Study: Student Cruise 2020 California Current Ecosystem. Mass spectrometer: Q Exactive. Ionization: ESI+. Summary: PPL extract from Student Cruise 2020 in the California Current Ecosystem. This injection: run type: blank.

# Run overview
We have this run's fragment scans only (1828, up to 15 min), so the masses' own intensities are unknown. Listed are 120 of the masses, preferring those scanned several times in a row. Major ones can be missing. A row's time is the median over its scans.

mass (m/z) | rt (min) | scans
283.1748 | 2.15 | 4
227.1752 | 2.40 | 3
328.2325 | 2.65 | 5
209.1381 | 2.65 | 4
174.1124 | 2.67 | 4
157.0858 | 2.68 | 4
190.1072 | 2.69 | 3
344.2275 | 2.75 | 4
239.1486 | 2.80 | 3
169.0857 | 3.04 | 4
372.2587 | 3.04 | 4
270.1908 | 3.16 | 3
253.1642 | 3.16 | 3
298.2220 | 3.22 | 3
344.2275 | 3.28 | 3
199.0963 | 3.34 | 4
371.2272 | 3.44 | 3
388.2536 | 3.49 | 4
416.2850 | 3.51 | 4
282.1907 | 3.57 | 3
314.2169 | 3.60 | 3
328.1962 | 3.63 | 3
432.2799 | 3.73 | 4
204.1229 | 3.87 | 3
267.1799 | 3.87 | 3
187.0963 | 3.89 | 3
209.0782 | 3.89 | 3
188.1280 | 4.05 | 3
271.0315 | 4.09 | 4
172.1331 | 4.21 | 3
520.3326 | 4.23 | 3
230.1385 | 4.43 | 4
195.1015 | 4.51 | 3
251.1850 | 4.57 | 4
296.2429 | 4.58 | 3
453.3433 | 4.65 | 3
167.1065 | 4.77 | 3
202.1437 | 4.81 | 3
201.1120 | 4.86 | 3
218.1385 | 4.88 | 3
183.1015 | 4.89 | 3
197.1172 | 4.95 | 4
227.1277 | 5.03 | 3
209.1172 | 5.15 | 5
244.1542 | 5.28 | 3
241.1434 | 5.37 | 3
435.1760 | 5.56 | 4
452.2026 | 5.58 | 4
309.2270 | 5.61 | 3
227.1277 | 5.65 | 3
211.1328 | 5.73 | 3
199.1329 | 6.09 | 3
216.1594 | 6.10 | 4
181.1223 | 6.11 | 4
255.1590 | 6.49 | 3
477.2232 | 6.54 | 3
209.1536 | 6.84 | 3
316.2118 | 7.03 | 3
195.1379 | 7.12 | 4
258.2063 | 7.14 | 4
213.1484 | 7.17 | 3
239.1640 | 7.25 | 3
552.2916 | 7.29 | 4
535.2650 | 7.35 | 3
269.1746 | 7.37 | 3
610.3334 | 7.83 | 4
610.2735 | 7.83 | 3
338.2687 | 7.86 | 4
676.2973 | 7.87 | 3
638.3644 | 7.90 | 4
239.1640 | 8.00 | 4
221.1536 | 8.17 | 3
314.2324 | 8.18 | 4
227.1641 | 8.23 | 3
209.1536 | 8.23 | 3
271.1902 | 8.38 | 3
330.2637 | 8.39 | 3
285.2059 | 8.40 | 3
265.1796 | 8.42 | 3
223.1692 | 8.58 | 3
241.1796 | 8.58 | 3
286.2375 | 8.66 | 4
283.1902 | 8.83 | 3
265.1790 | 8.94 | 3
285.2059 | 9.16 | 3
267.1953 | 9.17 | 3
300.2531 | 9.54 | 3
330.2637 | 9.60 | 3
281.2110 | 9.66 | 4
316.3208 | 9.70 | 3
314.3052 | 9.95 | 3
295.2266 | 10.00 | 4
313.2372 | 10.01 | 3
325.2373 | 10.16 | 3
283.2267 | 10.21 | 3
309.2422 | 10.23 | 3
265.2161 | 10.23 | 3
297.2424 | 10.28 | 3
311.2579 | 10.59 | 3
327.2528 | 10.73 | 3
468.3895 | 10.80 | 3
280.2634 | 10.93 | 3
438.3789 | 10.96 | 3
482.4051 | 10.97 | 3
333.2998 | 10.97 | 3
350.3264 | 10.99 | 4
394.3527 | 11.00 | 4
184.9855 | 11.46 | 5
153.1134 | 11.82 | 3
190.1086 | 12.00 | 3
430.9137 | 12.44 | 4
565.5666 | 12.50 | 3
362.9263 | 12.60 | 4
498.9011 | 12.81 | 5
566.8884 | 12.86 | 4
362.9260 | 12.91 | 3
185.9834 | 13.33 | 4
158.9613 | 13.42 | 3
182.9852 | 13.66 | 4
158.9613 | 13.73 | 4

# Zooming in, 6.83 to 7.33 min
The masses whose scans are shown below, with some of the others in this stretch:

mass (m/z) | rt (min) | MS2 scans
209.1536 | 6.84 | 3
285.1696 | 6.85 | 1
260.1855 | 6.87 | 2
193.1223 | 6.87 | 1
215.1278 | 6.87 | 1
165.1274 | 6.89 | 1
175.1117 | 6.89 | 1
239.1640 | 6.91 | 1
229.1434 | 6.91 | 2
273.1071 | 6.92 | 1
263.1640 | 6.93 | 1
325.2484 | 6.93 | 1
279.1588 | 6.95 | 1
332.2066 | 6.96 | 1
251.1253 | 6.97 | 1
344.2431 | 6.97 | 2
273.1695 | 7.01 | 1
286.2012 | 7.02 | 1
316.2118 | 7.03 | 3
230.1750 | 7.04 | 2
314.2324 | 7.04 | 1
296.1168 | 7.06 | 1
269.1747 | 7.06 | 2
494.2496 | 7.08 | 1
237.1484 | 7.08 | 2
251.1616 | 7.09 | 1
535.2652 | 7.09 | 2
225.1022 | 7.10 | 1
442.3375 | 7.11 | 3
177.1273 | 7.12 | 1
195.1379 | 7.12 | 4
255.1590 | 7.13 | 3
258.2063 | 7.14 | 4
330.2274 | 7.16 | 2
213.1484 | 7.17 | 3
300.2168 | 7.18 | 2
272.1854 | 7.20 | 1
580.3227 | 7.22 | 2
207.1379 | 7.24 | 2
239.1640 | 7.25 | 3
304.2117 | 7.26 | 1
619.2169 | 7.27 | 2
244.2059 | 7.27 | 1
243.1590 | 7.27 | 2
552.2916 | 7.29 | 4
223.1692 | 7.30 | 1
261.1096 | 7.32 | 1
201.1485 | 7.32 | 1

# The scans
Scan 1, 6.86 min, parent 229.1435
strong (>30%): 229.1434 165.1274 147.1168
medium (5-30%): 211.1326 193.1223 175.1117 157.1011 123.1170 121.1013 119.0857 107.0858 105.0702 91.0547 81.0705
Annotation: [M+H]+ of C12H20O4. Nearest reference: FA 12:2;O2; the fit is partial.
Annotated peaks:
  81.0705 C6H9+
  91.0547 C7H7+
  105.0702 C8H9+
  107.0858 C8H11+
  119.0857 C9H11+
  123.1170 C9H15+
  147.1168 C11H15+
  157.1011 C12H13+
  165.1274 C11H17O+
  175.1117 C12H15O+
  193.1223 C12H17O2+
  229.1434 precursor

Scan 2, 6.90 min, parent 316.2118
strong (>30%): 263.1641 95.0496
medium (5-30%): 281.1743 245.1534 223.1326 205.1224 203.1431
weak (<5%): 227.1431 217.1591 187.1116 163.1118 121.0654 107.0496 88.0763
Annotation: C16H30NO5+; most likely C16H26O5 as [M+NH4]+. No structure assigned. (p = 0.99).
Annotated peaks:
  95.0496 C6H7O+
  203.1431 C14H19O+
  205.1224 C13H17O2+
  223.1326 C13H19O3+
  245.1534 C16H21O2+
  263.1641 C16H23O3+

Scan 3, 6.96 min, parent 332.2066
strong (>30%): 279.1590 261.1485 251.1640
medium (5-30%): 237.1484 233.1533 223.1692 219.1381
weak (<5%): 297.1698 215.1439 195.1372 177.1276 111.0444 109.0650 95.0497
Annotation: C16H30NO6+; most likely C16H26O6 as [M+NH4]+. No structure assigned. (p = 0.98).
Annotated peaks:
  95.0497 C6H7O+
  109.0650 C7H9O+
  111.0444 C6H7O2+
  219.1381 C14H19O2+
  223.1692 C14H23O2+
  233.1533 C15H21O2+
  237.1484 C14H21O3+
  251.1640 C15H23O3+
  261.1485 C16H21O3+
  279.1590 C16H23O4+
  297.1698 C16H25O5+

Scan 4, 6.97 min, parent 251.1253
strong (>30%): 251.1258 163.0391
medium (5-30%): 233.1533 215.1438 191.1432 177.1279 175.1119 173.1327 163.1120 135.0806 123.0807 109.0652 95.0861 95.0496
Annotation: Elutes with scan 1, and together they fit one molecule, C12H20O4, as [M+H]+ there and [M+Na]+ here. The ion is then C12H20NaO4+.
Annotated peaks:
  95.0496 C6H7O+
  95.0861 C7H11+
  109.0652 C7H9O+
  123.0807 C8H11O+
  135.0806 C9H11O+
  163.1120 C11H15O+
  175.1119 C12H15O+
  177.1279 C12H17O+
  251.1258 precursor

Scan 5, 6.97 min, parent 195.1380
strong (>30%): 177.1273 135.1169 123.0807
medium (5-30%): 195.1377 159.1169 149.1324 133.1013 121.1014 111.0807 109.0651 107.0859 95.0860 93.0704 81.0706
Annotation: Ion formula C12H19O2+; adduct and structure open. (p = 1.00).
Annotated peaks:
  81.0706 C6H9+
  93.0704 C7H9+
  95.0860 C7H11+
  107.0859 C8H11+
  109.0651 C7H9O+
  111.0807 C7H11O+
  123.0807 C8H11O+
  133.1013 C10H13+
  135.1169 C10H15+
  149.1324 C11H17+
  159.1169 C12H15+
  177.1273 C12H17O+
  195.1377 precursor

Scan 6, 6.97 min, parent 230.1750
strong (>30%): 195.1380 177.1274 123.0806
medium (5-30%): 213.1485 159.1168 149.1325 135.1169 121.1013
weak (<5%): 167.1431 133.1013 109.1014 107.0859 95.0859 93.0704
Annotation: C12H24NO3+; most likely C12H20O3 as [M+NH4]+. No structure assigned. (p = 0.98).
Annotated peaks:
  93.0704 C7H9+
  109.1014 C8H13+
  123.0806 C8H11O+
  135.1169 C10H15+
  149.1325 C11H17+
  159.1168 C12H15+
  167.1431 C11H19O+
  177.1274 C12H17O+
  195.1380 C12H19O2+
  213.1485 C12H21O3+

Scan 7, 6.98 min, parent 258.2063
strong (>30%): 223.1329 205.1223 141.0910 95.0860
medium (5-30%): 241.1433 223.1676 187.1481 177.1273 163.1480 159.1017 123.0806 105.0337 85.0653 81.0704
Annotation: C14H28NO3+; most likely C14H24O3 as [M+NH4]+. No structure assigned. A better scan would help confirm this. (p = 0.72).
Annotated peaks:
  81.0704 C6H9+
  85.0653 C5H9O+
  95.0860 C7H11+
  105.0337 C7H5O+
  123.0806 C8H11O+
  141.0910 C8H13O2+
  159.1017 C8H15O3+
  163.1480 C12H19+
  177.1273 C12H17O+
  187.1481 C14H19+

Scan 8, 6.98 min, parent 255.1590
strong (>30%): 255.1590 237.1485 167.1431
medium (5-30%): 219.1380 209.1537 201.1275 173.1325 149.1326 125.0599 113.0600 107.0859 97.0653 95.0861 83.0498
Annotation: Ion formula C14H23O4+; adduct and structure open. (p = 1.00).
Annotated peaks:
  83.0498 C5H7O+
  95.0861 C7H11+
  97.0653 C6H9O+
  107.0859 C8H11+
  113.0600 C6H9O2+
  125.0599 C7H9O2+
  149.1326 C11H17+
  167.1431 C11H19O+
  173.1325 C13H17+
  201.1275 C14H17O+
  209.1537 C13H21O2+
  219.1380 C14H19O2+
  237.1485 C14H21O3+
  255.1590 precursor

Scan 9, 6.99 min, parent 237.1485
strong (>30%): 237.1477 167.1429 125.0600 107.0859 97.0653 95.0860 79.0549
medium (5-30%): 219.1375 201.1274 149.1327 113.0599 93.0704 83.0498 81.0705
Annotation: Ion formula C14H21O3+; adduct and structure open. (p = 1.00).
Annotated peaks:
  79.0549 C6H7+
  81.0705 C6H9+
  83.0498 C5H7O+
  93.0704 C7H9+
  95.0860 C7H11+
  97.0653 C6H9O+
  107.0859 C8H11+
  113.0599 C6H9O2+
  125.0600 C7H9O2+
  149.1327 C11H17+
  167.1429 C11H19O+
  201.1274 C14H17O+
  237.1477 precursor

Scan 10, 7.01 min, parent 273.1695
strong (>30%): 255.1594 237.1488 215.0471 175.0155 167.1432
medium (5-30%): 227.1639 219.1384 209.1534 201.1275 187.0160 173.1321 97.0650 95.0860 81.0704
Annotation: C14H25O5+; most likely C14H24O5 as [M+H]+. No structure assigned. (p = 0.91).
Ranked candidates for C14H24O5 [M+H]+:
  3-oxotetradecanedioic acid, O=C(O)CCCCCCCCCCC(=O)CC(=O)O: 0.43
  2-oxotetradecanedioic acid, O=C(O)CCCCCCCCCCCC(=O)C(=O)O: 0.11
  8-[5-(carboxymethyl)oxolan-2-yl]octanoic acid, O=C(O)CCCCCCCC1CCC(CC(=O)O)O1: 0.04
  none of these: 0.42
Annotated peaks:
  81.0704 C6H9+
  95.0860 C7H11+
  97.0650 C6H9O+
  167.1432 C11H19O+
  173.1321 C13H17+
  201.1275 C14H17O+
  209.1534 C13H21O2+
  219.1384 C14H19O2+
  227.1639 C13H23O3+
  237.1488 C14H21O3+
  255.1594 C14H23O4+

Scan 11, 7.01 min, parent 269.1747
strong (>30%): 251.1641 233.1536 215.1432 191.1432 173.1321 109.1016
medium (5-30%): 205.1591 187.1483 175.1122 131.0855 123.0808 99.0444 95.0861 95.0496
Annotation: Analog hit: FA 18:2;O3 | [M+H-H2O]+ | delta -42.0470 | -C3H6. Ion formula C15H25O4+. Treat the relationship as a lead only.
Annotated peaks:
  95.0496 C6H7O+
  95.0861 C7H11+
  109.1016 C8H13+
  123.0808 C8H11O+
  131.0855 C10H11+
  173.1321 C13H17+
  187.1483 C14H19+
  215.1432 C15H19O+
  233.1536 C15H21O2+
  251.1641 C15H23O3+

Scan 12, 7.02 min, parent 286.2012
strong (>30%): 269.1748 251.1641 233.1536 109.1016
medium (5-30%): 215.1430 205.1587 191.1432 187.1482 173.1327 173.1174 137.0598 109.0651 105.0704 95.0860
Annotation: C15H28NO4+; most likely C15H24O4 as [M+NH4]+. No structure assigned. (p = 0.94). Likely class: Prenol lipids.
Annotated peaks:
  95.0860 C7H11+
  105.0704 C8H9+
  109.0651 C7H9O+
  109.1016 C8H13+
  137.0598 C8H9O2+
  173.1174 C9H17O3+
  173.1327 C13H17+
  187.1482 C14H19+
  191.1432 C13H19O+
  205.1587 C14H21O+
  215.1430 C15H19O+
  233.1536 C15H21O2+
  251.1641 C15H23O3+
  269.1748 C15H25O4+

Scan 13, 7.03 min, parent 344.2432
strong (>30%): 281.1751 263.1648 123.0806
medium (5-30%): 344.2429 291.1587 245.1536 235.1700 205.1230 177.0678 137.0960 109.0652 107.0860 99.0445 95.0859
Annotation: Ion formula C18H34NO5+; adduct and structure open. (p = 0.99).
Annotated peaks:
  95.0859 C7H11+
  99.0445 C5H7O2+
  107.0860 C8H11+
  109.0652 C7H9O+
  123.0806 C8H11O+
  137.0960 C9H13O+
  235.1700 C15H23O2+
  245.1536 C16H21O2+
  263.1648 C16H23O3+
  281.1751 C16H25O4+
  344.2429 precursor

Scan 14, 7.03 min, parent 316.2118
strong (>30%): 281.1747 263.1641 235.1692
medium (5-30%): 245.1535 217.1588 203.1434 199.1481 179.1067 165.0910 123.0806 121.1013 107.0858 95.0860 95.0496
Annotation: C16H30NO5+; most likely C16H26O5 as [M+NH4]+. No structure assigned. (p = 0.99).
Annotated peaks:
  95.0496 C6H7O+
  95.0860 C7H11+
  107.0858 C8H11+
  123.0806 C8H11O+
  165.0910 C10H13O2+
  199.1481 C15H19+
  203.1434 C14H19O+
  217.1588 C15H21O+
  235.1692 C15H23O2+
  245.1535 C16H21O2+
  263.1641 C16H23O3+
  281.1747 C16H25O4+

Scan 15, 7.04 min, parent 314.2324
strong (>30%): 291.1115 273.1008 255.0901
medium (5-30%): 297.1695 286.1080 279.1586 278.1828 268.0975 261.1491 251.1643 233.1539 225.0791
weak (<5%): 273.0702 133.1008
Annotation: Ion formula probably C17H32NO4+. Much of the strong signal is not assigned to this ion.

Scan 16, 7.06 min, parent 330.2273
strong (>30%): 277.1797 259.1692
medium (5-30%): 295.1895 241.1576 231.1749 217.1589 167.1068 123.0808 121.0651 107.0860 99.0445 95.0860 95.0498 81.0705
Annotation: C17H32NO5+; most likely C17H28O5 as [M+NH4]+. No structure assigned. (p = 0.95).
Annotated peaks:
  81.0705 C6H9+
  95.0498 C6H7O+
  95.0860 C7H11+
  99.0445 C5H7O2+
  107.0860 C8H11+
  121.0651 C8H9O+
  123.0808 C8H11O+
  167.1068 C10H15O2+
  217.1589 C15H21O+
  231.1749 C16H23O+
  259.1692 C17H23O2+
  277.1797 C17H25O3+

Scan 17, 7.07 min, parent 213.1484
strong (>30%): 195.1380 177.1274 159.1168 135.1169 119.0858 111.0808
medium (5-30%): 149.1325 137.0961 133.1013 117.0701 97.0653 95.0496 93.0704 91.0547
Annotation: Ion formula C12H21O3+; adduct and structure open. (p = 1.00).
Annotated peaks:
  91.0547 C7H7+
  93.0704 C7H9+
  95.0496 C6H7O+
  97.0653 C6H9O+
  111.0808 C7H11O+
  117.0701 C9H9+
  119.0858 C9H11+
  133.1013 C10H13+
  135.1169 C10H15+
  137.0961 C9H13O+
  149.1325 C11H17+
  159.1168 C12H15+
  177.1274 C12H17O+
  195.1380 C12H19O2+

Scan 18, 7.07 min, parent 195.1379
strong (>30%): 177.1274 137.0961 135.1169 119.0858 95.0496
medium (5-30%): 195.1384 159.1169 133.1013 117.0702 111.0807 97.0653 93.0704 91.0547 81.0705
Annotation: Elutes with scan 6, and the two masses fit one molecule, C12H20O3, as [M+NH4]+ there and [M+H-H2O]+ here. The ion is then C12H19O2+.
Annotated peaks:
  81.0705 C6H9+
  91.0547 C7H7+
  93.0704 C7H9+
  95.0496 C6H7O+
  97.0653 C6H9O+
  111.0807 C7H11O+
  117.0702 C9H9+
  119.0858 C9H11+
  133.1013 C10H13+
  135.1169 C10H15+
  137.0961 C9H13O+
  159.1169 C12H15+
  177.1274 C12H17O+
  195.1384 precursor

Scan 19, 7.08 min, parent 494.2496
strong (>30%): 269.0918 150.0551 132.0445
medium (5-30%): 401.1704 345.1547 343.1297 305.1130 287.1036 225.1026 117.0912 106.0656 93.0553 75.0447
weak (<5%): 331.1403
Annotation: Low-mass fragments fit 150.0551 C8H8NO2+, 132.0445 C8H6NO+, 117.0912 C6H13O2+, 106.0656 C7H8N+, 93.0553 C3H9O3+, 75.0447 C3H7O2+. No formula scored well. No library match.

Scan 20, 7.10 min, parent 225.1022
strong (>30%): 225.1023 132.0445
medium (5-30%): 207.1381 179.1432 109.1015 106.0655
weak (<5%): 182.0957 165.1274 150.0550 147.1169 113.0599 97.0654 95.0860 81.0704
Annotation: Ion formula C14H13N2O+; adduct and structure open. (p = 1.00).
Annotated peaks:
  106.0655 C7H8N+
  132.0445 C8H6NO+
  225.1023 precursor

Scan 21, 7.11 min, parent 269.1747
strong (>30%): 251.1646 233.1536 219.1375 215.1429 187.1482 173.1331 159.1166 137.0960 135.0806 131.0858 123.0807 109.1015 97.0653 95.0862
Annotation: Appears at about the same time as scan 12, and the two masses fit one molecule, C15H24O4, as [M+NH4]+ there and [M+H]+ here. That would make the ion C15H25O4+.
Annotated peaks:
  95.0862 C7H11+
  97.0653 C6H9O+
  109.1015 C8H13+
  123.0807 C8H11O+
  131.0858 C10H11+
  135.0806 C9H11O+
  137.0960 C9H13O+
  159.1166 C12H15+
  173.1331 C13H17+
  187.1482 C14H19+
  215.1429 C15H19O+
  233.1536 C15H21O2+
  251.1646 C15H23O3+

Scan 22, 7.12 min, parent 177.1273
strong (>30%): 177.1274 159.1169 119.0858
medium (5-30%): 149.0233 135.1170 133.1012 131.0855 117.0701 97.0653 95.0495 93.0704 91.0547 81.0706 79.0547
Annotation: Appears at about the same time as scan 6, and together they fit one molecule, C12H20O3, as [M+NH4]+ there and [M+H-2H2O]+ here. So this ion is probably C12H17O+.
Annotated peaks:
  79.0547 C6H7+
  81.0706 C6H9+
  91.0547 C7H7+
  93.0704 C7H9+
  95.0495 C6H7O+
  97.0653 C6H9O+
  117.0701 C9H9+
  119.0858 C9H11+
  131.0855 C10H11+
  133.1012 C10H13+
  135.1170 C10H15+
  159.1169 C12H15+
  177.1274 precursor

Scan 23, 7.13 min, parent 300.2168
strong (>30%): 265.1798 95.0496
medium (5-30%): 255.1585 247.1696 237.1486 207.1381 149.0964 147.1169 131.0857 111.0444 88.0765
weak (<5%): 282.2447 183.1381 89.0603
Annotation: C16H30NO4+; most likely C16H26O4 as [M+NH4]+. No structure assigned. (p = 0.98).
Annotated peaks:
  95.0496 C6H7O+
  111.0444 C6H7O2+
  131.0857 C10H11+
  147.1169 C11H15+
  149.0964 C10H13O+
  183.1381 C11H19O2+
  207.1381 C13H19O2+
  237.1486 C14H21O3+
  247.1696 C16H23O2+
  265.1798 C16H25O3+

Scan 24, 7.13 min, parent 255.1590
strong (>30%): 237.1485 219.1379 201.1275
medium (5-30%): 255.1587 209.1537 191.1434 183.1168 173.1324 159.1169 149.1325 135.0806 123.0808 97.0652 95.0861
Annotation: C14H23O4+; most likely C14H22O4 as [M+H]+. No structure assigned. (p = 0.80).
Annotated peaks:
  95.0861 C7H11+
  97.0652 C6H9O+
  123.0808 C8H11O+
  135.0806 C9H11O+
  149.1325 C11H17+
  159.1169 C12H15+
  173.1324 C13H17+
  183.1168 C14H15+
  191.1434 C13H19O+
  201.1275 C14H17O+
  209.1537 C13H21O2+
  219.1379 C14H19O2+
  237.1485 C14H21O3+
  255.1587 precursor

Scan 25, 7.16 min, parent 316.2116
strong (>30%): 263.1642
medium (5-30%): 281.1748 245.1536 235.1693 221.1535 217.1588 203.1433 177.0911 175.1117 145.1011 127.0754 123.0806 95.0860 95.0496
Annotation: C16H30NO5+; most likely C16H26O5 as [M+NH4]+. No structure assigned. (p = 0.99).
Annotated peaks:
  95.0496 C6H7O+
  95.0860 C7H11+
  123.0806 C8H11O+
  127.0754 C7H11O2+
  145.1011 C11H13+
  203.1433 C14H19O+
  217.1588 C15H21O+
  221.1535 C14H21O2+
  235.1693 C15H23O2+
  245.1536 C16H21O2+
  263.1642 C16H23O3+
  281.1748 C16H25O4+

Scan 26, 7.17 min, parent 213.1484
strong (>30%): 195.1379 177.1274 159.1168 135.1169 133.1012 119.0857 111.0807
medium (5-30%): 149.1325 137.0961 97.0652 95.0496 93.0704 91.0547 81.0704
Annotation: Ion formula C12H21O3+; adduct and structure open. (p = 1.00).
Annotated peaks:
  81.0704 C6H9+
  91.0547 C7H7+
  93.0704 C7H9+
  95.0496 C6H7O+
  97.0652 C6H9O+
  111.0807 C7H11O+
  119.0857 C9H11+
  133.1012 C10H13+
  135.1169 C10H15+
  137.0961 C9H13O+
  149.1325 C11H17+
  159.1168 C12H15+
  177.1274 C12H17O+
  195.1379 C12H19O2+

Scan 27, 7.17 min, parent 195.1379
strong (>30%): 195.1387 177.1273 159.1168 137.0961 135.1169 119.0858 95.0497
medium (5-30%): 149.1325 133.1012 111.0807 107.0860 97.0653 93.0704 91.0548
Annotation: Comes out with scan 6, and together they fit one molecule, C12H20O3, as [M+NH4]+ there and [M+H-H2O]+ here. The ion is then C12H19O2+.
Annotated peaks:
  91.0548 C7H7+
  93.0704 C7H9+
  95.0497 C6H7O+
  97.0653 C6H9O+
  107.0860 C8H11+
  111.0807 C7H11O+
  119.0858 C9H11+
  133.1012 C10H13+
  135.1169 C10H15+
  137.0961 C9H13O+
  149.1325 C11H17+
  159.1168 C12H15+
  177.1273 C12H17O+
  195.1387 precursor

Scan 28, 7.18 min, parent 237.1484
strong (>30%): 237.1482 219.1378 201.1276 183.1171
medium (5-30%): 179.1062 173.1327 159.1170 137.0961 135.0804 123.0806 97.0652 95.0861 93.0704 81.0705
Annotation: Comes out with scan 10, and the two masses fit one molecule, C14H24O5, as [M+H]+ there and [M+H-2H2O]+ here. That would make the ion C14H21O3+.
Annotated peaks:
  81.0705 C6H9+
  93.0704 C7H9+
  95.0861 C7H11+
  97.0652 C6H9O+
  123.0806 C8H11O+
  135.0804 C9H11O+
  137.0961 C9H13O+
  159.1170 C12H15+
  173.1327 C13H17+
  179.1062 C11H15O2+
  183.1171 C14H15+
  201.1276 C14H17O+
  219.1378 C14H19O2+
  237.1482 precursor

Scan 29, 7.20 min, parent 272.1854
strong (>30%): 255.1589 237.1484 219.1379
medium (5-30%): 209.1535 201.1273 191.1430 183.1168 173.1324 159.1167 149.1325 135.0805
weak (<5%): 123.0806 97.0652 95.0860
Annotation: C14H26NO4+; most likely C14H22O4 as [M+NH4]+. No structure assigned. (p = 0.99).
Annotated peaks:
  95.0860 C7H11+
  97.0652 C6H9O+
  123.0806 C8H11O+
  135.0805 C9H11O+
  149.1325 C11H17+
  159.1167 C12H15+
  173.1324 C13H17+
  183.1168 C14H15+
  191.1430 C13H19O+
  201.1273 C14H17O+
  209.1535 C13H21O2+
  219.1379 C14H19O2+
  237.1484 C14H21O3+
  255.1589 C14H23O4+

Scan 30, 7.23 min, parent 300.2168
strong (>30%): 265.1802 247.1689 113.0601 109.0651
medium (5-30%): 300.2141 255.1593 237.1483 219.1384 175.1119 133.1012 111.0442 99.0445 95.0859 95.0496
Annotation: C16H30NO4+; most likely C16H26O4 as [M+NH4]+. No structure assigned. (p = 0.94).
Annotated peaks:
  95.0496 C6H7O+
  95.0859 C7H11+
  99.0445 C5H7O2+
  109.0651 C7H9O+
  111.0442 C6H7O2+
  113.0601 C6H9O2+
  133.1012 C10H13+
  219.1384 C14H19O2+
  237.1483 C14H21O3+
  255.1593 C14H23O4+
  265.1802 C16H25O3+

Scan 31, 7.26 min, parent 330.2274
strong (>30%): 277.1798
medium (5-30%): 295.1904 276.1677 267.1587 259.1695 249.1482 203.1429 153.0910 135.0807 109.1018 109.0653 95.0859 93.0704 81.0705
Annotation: C17H32NO5+; most likely C17H28O5 as [M+NH4]+. No structure assigned. (p = 0.99).
Annotated peaks:
  81.0705 C6H9+
  93.0704 C7H9+
  95.0859 C7H11+
  109.0653 C7H9O+
  109.1018 C8H13+
  135.0807 C9H11O+
  153.0910 C9H13O2+
  203.1429 C14H19O+
  249.1482 C15H21O3+
  259.1695 C17H23O2+
  277.1798 C17H25O3+
  295.1904 C17H27O4+

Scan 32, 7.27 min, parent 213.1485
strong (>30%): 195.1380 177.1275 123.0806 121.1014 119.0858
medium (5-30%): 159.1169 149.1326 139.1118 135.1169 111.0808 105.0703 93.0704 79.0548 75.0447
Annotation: Ion formula C12H21O3+; adduct and structure open. (p = 1.00).
Annotated peaks:
  75.0447 C3H7O2+
  79.0548 C6H7+
  93.0704 C7H9+
  105.0703 C8H9+
  111.0808 C7H11O+
  119.0858 C9H11+
  123.0806 C8H11O+
  135.1169 C10H15+
  139.1118 C9H15O+
  149.1326 C11H17+
  159.1169 C12H15+
  177.1275 C12H17O+
  195.1380 C12H19O2+

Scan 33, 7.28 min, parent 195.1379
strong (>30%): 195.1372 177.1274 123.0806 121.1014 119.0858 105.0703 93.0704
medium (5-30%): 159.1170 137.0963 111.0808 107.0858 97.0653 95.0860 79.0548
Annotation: This mass peaks at the same time as that of scan 6, and together they fit one molecule, C12H20O3, as [M+NH4]+ there and [M+H-H2O]+ here. So this ion is probably C12H19O2+.
Annotated peaks:
  79.0548 C6H7+
  93.0704 C7H9+
  95.0860 C7H11+
  97.0653 C6H9O+
  105.0703 C8H9+
  107.0858 C8H11+
  111.0808 C7H11O+
  119.0858 C9H11+
  123.0806 C8H11O+
  137.0963 C9H13O+
  159.1170 C12H15+
  177.1274 C12H17O+
  195.1372 precursor

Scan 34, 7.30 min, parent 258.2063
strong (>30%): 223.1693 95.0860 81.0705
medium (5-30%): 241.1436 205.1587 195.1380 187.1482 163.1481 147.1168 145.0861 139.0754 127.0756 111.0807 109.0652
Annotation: Ion formula C14H28NO3+; adduct and structure open. (p = 1.00).
Annotated peaks:
  81.0705 C6H9+
  95.0860 C7H11+
  109.0652 C7H9O+
  111.0807 C7H11O+
  127.0756 C7H11O2+
  139.0754 C8H11O2+
  145.0861 C7H13O3+
  147.1168 C11H15+
  163.1481 C12H19+
  187.1482 C14H19+
  195.1380 C12H19O2+
  205.1587 C14H21O+
  223.1693 C14H23O2+

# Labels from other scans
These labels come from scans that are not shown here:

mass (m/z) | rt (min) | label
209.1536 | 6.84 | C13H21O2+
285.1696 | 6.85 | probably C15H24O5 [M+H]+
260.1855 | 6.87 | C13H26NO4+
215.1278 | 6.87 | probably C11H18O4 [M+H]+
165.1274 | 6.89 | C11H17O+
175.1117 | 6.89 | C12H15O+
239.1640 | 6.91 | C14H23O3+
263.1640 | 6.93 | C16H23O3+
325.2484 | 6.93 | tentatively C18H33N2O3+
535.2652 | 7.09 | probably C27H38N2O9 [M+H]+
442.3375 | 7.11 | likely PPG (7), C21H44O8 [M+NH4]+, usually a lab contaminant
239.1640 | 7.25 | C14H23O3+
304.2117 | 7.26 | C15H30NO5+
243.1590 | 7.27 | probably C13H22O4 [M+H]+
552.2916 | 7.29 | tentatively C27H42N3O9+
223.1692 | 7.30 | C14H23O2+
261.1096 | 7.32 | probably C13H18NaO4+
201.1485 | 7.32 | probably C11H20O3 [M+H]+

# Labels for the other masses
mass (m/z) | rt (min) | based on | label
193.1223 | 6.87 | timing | probably [M+H-2H2O]+ of the molecule that gives 229.1434 (tentatively FA 12:2;O2 or an isomer)
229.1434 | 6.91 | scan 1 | tentatively FA 12:2;O2 or an isomer, C12H20O4 [M+H]+
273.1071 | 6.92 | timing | probably [M+2Na-H]+ of the molecule that gives 229.1434 (tentatively FA 12:2;O2 or an isomer)
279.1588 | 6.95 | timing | probably [M+H-2H2O]+ of the molecule that gives 332.2066 (C16H26O6)
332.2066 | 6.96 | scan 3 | probably C16H26O6 [M+NH4]+
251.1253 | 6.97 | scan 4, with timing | probably [M+Na]+ of the molecule that gives 229.1434 (tentatively FA 12:2;O2 or an isomer)
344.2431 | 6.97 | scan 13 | C18H34NO5+
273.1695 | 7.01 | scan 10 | probably C14H24O5 [M+H]+
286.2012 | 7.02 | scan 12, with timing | probably [M+NH4]+ of the molecule that gives 269.1747 (C15H24O4)
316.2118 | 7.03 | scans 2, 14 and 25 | probably C16H26O5 [M+NH4]+
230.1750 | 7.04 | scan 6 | probably C12H20O3 [M+NH4]+
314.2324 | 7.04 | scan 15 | tentatively C17H32NO4+ (the spectrum may be mixed)
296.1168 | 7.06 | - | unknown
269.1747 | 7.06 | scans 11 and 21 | probably C15H24O4 [M+H]+
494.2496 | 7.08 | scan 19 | unknown
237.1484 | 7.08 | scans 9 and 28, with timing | probably [M+H-H2O]+ of the molecule that gives 255.1590 (C14H22O4)
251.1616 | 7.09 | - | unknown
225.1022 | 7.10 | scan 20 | C14H13N2O+
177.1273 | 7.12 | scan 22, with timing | probably [M+H-2H2O]+ of the molecule that gives 230.1750 (C12H20O3)
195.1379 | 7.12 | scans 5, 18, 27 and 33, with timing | probably [M+H-H2O]+ of the molecule that gives 230.1750 (C12H20O3)
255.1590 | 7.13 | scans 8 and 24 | probably C14H22O4 [M+H]+
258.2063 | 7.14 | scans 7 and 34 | probably C14H24O3 [M+NH4]+
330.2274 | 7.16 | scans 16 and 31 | probably C17H28O5 [M+NH4]+
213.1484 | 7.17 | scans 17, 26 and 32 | C12H21O3+
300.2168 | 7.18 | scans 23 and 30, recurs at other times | probably C16H26O4 [M+NH4]+ (perhaps background, or a peak's tail)
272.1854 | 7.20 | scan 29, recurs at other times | probably C14H22O4 [M+NH4]+ (perhaps background, or a peak's tail)
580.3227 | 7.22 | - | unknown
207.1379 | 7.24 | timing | probably [M+H-2H2O]+ of the molecule that gives 243.1590 (C13H22O4)
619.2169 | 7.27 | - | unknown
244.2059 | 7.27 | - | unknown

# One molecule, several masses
- At 6.91 min, 4 masses probably come from one molecule, tentatively FA 12:2;O2 or an isomer (C12H20O4): 229.1434 [M+H]+, 251.1253 [M+Na]+, 193.1223 [M+H-2H2O]+ and 273.1071 [M+2Na-H]+.
- At 6.96 min, 2 masses probably come from one molecule, C16H26O6: 332.2066 [M+NH4]+ and 279.1588 [M+H-2H2O]+.
- At 7.04 min, 3 masses probably come from one molecule, C12H20O3: 230.1750 [M+NH4]+, 195.1379 [M+H-H2O]+ and 177.1273 [M+H-2H2O]+.
- At 7.06 min, 2 masses probably come from one molecule, C15H24O4: 269.1747 [M+H]+ and 286.2012 [M+NH4]+.
- At 7.13 min, 2 masses probably come from one molecule, C14H22O4: 255.1590 [M+H]+ and 237.1484 [M+H-H2O]+.
- At 7.27 min, 2 masses probably come from one molecule, C13H22O4: 243.1590 [M+H]+ and 207.1379 [M+H-2H2O]+.